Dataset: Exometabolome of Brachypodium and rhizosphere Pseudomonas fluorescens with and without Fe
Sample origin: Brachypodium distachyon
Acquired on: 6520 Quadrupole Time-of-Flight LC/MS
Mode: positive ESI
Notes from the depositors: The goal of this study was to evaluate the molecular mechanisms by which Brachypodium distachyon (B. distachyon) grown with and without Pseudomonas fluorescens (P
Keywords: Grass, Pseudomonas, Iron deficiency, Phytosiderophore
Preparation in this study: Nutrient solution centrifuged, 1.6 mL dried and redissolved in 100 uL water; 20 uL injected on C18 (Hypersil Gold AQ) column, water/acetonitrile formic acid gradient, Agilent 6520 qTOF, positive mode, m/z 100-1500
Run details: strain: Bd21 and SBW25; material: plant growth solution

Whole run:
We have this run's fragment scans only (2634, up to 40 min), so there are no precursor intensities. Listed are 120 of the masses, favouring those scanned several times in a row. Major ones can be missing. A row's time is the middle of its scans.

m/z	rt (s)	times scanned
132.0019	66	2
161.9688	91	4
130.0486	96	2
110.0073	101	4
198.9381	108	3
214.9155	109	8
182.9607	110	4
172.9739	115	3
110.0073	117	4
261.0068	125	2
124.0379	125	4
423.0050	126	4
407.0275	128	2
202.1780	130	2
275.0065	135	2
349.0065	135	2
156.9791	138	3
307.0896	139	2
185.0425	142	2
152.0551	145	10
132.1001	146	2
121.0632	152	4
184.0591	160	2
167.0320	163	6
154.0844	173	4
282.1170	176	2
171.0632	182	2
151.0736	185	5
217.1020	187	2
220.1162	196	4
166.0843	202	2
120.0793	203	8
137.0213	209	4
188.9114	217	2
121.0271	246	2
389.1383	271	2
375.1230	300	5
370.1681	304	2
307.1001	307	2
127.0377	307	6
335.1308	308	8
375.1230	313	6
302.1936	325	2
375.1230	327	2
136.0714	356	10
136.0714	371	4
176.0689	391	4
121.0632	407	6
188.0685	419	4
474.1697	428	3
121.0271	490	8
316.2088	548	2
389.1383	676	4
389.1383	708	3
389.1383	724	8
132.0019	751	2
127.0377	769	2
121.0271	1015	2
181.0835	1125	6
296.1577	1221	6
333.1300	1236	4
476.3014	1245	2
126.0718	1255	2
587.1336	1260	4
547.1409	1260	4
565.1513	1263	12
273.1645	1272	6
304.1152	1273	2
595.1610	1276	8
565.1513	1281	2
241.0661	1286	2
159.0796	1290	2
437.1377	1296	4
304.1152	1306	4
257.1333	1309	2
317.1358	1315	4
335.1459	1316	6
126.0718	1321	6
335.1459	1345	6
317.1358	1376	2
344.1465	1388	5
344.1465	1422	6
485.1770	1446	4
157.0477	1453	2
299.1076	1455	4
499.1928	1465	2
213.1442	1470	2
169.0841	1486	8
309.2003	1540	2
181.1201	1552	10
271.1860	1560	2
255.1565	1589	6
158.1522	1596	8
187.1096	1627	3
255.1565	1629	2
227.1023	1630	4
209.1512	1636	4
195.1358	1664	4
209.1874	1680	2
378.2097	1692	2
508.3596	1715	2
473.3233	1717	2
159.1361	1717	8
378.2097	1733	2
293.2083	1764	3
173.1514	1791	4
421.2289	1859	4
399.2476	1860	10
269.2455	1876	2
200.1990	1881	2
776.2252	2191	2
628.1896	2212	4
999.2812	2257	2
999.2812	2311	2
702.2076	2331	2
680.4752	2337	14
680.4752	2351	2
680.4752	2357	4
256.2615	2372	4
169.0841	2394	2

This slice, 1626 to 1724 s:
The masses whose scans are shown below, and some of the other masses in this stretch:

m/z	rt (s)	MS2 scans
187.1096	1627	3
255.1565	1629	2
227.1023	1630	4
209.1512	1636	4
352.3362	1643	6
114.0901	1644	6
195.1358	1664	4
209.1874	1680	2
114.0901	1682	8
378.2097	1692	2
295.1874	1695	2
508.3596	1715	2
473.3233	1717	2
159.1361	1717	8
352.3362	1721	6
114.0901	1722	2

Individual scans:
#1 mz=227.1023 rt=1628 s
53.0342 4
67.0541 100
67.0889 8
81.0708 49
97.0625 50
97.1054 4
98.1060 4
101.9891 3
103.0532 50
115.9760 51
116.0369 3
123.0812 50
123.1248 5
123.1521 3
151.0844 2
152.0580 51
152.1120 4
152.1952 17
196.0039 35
Fragment formulas: 103.0532 C8H7+, 97.0625 C4H10NaO+, 67.0541 C5H7+. Best ion formula, uncertain: C13H16NaO2+. (p = 0.61).
Chance of each structure for C13H16O2 [M+Na]+: Isobutyl cinnamate, CC(C)COC(=O)C=Cc1ccccc1: 0.39 | Butyl cinnamate, CCCCOC(=O)C=Cc1ccccc1: 0.07 | Phenethyl senecioate, CC(C)=CC(=O)OCCc1ccccc1: 0.04 | not listed: 0.50

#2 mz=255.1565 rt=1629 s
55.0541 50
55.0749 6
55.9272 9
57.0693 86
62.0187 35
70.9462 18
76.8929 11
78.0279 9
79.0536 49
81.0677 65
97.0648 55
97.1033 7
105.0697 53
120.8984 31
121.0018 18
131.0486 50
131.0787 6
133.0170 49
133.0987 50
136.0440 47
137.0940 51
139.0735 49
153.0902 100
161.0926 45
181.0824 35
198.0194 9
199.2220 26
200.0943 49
Assigned product ions: 153.0902 C9H13O2+, 105.0697 C8H9+, 97.0648 C6H9O+, 57.0693 C4H9+. Best ion formula, uncertain: C14H23O4+. (p = 0.81).
Chance of each structure for C14H22O4 [M+H]+: CCC(C)C(=O)OC1C2CCC1OC(=O)C(C)C2: 0.06 | CC(C)(C)C(=O)CC1(O)OC(C(C)(C)C)=CC1=O: 0.05 | not listed: 0.89

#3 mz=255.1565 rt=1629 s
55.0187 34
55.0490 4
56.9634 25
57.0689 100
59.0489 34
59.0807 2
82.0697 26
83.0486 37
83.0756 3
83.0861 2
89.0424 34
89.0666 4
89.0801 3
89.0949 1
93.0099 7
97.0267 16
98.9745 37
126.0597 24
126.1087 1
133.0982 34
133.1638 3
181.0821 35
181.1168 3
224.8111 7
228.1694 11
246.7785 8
Best ion formula, uncertain: C14H23O4+. A better scan would help confirm this. Some main peaks are unassigned, so the spectrum may be mixed.

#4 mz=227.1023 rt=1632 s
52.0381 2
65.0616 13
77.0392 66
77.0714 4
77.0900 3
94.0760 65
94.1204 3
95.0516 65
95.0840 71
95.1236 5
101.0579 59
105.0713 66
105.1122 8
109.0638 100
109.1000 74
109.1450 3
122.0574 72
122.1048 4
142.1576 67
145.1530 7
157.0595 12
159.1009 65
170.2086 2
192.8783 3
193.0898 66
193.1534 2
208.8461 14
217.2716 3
Best ion formula, uncertain: C13H16NaO2+. A better scan would help confirm this.

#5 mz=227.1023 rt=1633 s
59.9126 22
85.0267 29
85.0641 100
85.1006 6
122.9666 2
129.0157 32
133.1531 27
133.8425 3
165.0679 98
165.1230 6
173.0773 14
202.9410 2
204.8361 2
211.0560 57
Best ion formula, uncertain: C13H16NaO2+. A better scan would help confirm this.

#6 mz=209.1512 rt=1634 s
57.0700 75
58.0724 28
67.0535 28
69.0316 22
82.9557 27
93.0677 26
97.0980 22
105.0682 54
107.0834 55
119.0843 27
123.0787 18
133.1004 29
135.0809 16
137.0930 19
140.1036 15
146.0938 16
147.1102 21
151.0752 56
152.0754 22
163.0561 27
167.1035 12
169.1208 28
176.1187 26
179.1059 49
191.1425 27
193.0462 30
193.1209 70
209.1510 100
Likely formula C13H20O2 ([M+H]+, ion C13H21O2+). (p = 1.00).
Chance of each structure for C13H20O2 [M+H]+: CC(=O)C=CC12OC1(C)CCCC2(C)C: 0.12 | CC1=C(C(C)(C)C)C(C)(C)C=C(O)C1=O: 0.04 | 4,4,6,6-tetramethyl-2-propan-2-ylidenecyclohexane-1,3-dione, CC(C)=C1C(=O)C(C)(C)CC(C)(C)C1=O: 0.03 | not listed: 0.81

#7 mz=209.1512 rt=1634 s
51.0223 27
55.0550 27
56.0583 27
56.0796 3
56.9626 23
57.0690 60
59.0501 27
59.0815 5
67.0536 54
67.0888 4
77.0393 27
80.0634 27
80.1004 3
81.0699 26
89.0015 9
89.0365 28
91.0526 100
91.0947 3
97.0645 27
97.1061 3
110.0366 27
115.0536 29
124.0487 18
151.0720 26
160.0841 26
Fragment formulas: 91.0526 C7H7+, 67.0536 C5H7+, 57.0690 C4H9+, 51.0223 C4H3+. Best ion formula, uncertain: C13H21O2+.

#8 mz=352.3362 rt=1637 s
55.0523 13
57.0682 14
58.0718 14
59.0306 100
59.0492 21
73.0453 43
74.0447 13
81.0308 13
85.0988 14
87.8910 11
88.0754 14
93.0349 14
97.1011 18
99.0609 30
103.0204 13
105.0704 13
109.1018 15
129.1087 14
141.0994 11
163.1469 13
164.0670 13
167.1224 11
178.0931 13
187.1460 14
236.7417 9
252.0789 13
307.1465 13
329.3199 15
Low-mass fragments fit 97.1011 C7H13+, 88.0754 C4H10NO+, 59.0492 C3H7O+.

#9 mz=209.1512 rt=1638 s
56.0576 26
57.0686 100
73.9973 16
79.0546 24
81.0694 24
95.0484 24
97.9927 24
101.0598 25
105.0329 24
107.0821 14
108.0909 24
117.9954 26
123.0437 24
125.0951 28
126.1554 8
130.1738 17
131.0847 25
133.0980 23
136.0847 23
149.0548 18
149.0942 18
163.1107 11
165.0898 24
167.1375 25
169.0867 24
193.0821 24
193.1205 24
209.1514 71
Best ion formula, uncertain: C13H21O2+. (p = 0.78)

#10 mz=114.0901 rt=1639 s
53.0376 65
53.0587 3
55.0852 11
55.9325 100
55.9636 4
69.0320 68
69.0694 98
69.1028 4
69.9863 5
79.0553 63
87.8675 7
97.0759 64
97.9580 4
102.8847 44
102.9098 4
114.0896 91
Composition C6H12NO+; not identified further.

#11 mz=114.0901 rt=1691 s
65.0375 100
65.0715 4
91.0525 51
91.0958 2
Composition C6H12NO+; not identified further. (p = 0.96)

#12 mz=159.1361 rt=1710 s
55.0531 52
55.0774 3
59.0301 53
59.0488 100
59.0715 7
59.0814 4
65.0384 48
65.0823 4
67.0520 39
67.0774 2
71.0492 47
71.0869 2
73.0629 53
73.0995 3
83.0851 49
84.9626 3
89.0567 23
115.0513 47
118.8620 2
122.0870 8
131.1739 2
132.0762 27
Likely formula C9H18O2 ([M+H]+, ion C9H19O2+). (p = 0.79).
Chance of each structure for C9H18O2 [M+H]+: Perlargonic acid, CCCCCCCCC(=O)O: 0.11 | 4-Methyl-2-pentyl-1,3-dioxolane, CCCCCC1OCC(C)O1: 0.03 | not listed: 0.86

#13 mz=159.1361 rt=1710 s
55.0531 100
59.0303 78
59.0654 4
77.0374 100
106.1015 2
Best ion formula, uncertain: C9H19O2+.

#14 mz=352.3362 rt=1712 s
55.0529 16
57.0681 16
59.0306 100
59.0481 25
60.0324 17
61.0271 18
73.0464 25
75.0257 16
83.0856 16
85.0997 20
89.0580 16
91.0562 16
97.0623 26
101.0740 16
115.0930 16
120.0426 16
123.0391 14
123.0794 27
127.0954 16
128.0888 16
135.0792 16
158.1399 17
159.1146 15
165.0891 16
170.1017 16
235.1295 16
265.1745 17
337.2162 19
Low-mass fragments fit 89.0580 C4H9O2+, 85.0997 C6H13+, 61.0271 C2H5O2+, 59.0481 C3H7O+, 55.0529 C4H7+.

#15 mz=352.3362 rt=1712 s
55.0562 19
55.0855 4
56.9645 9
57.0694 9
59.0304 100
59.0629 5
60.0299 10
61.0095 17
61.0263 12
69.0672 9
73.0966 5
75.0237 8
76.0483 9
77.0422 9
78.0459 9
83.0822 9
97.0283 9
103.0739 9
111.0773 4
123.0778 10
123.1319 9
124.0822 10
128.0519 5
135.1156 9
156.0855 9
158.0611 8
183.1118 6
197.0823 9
Low-mass fragments fit 135.1156 C10H15+, 97.0283 C5H5O2+, 57.0694 C4H9+.

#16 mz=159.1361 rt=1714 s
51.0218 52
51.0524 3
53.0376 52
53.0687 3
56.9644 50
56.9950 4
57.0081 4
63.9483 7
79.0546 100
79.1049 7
Best ion formula, uncertain: C9H19O2+. A better scan would help confirm this. (p = 0.74).
Chance of each structure for C9H18O2 [M+H]+: 9-hydroxynonan-2-one, CC(=O)CCCCCCCO: 0.07 | 2-cyclohexylpropane-1,3-diol, OCC(CO)C1CCCCC1: 0.03 | not listed: 0.90

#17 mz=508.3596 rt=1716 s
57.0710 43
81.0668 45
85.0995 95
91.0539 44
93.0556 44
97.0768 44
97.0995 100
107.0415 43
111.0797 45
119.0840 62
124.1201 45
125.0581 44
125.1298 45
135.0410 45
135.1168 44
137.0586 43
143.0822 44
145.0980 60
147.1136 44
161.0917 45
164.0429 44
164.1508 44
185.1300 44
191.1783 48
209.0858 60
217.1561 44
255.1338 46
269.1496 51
Best ion formula, uncertain: C29H50NO6+.

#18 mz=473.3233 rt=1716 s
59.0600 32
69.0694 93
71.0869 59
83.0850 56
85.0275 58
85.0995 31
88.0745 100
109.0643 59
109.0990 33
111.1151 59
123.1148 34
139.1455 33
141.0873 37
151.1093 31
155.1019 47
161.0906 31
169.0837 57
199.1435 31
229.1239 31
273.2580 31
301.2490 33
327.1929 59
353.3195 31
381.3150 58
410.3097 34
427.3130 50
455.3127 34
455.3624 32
Assigned product ions: 111.1151 C8H15+, 109.0643 C7H9O+, 69.0694 C5H9+. Best ion formula, uncertain: C29H45O5+.

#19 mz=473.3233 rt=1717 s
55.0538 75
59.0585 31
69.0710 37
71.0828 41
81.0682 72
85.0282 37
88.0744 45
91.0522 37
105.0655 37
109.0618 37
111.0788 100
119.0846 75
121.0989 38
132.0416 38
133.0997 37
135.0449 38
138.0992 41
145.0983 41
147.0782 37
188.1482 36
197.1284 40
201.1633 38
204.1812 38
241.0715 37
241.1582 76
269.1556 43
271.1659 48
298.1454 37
Fragment formulas: 271.1659 C18H23O2+, 241.1582 C17H21O+, 119.0846 C9H11+, 111.0788 C7H11O+, 81.0682 C6H9+, 55.0538 C4H7+. Best ion formula, uncertain: C29H45O5+.

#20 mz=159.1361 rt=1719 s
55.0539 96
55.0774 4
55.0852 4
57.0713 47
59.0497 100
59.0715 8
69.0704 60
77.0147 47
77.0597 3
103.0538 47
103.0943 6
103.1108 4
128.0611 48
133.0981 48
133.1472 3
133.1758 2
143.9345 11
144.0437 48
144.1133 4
Best ion formula, uncertain: C9H19O2+. A better scan would help confirm this.

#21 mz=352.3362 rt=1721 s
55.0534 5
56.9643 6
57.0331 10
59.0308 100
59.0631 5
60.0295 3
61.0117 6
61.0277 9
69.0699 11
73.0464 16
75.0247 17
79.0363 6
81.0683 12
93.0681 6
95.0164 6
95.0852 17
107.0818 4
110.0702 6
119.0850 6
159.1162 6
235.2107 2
Low-mass fragments fit 119.0850 C9H11+, 95.0852 C7H11+, 69.0699 C5H9+, 61.0277 C2H5O2+, 57.0331 C3H5O+.

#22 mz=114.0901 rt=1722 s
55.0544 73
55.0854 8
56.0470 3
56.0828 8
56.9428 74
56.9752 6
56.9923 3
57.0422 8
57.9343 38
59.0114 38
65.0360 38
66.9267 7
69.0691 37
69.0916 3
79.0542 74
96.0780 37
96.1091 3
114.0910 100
Composition C6H12NO+; not identified further.

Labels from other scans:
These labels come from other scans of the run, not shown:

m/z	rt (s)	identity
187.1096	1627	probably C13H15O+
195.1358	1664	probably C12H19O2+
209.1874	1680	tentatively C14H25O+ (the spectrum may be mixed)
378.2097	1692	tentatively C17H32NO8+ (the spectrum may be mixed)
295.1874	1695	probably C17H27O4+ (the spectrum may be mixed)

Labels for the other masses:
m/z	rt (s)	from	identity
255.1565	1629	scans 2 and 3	tentatively C14H23O4+
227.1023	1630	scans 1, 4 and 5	tentatively C13H16NaO2+
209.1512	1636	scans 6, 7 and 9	probably C13H20O2 [M+H]+
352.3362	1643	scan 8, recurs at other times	unassigned (perhaps background, or a peak's tail)
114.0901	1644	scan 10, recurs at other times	probably C6H12NO+ (perhaps background, or a peak's tail)
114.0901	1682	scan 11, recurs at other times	C6H12NO+ (perhaps background, or a peak's tail)
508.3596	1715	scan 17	tentatively C29H50NO6+
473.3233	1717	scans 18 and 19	tentatively C29H45O5+
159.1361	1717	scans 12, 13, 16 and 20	probably C9H18O2 [M+H]+
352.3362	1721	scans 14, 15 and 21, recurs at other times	unassigned (perhaps background, or a peak's tail)
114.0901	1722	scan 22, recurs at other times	probably C6H12NO+ (perhaps background, or a peak's tail)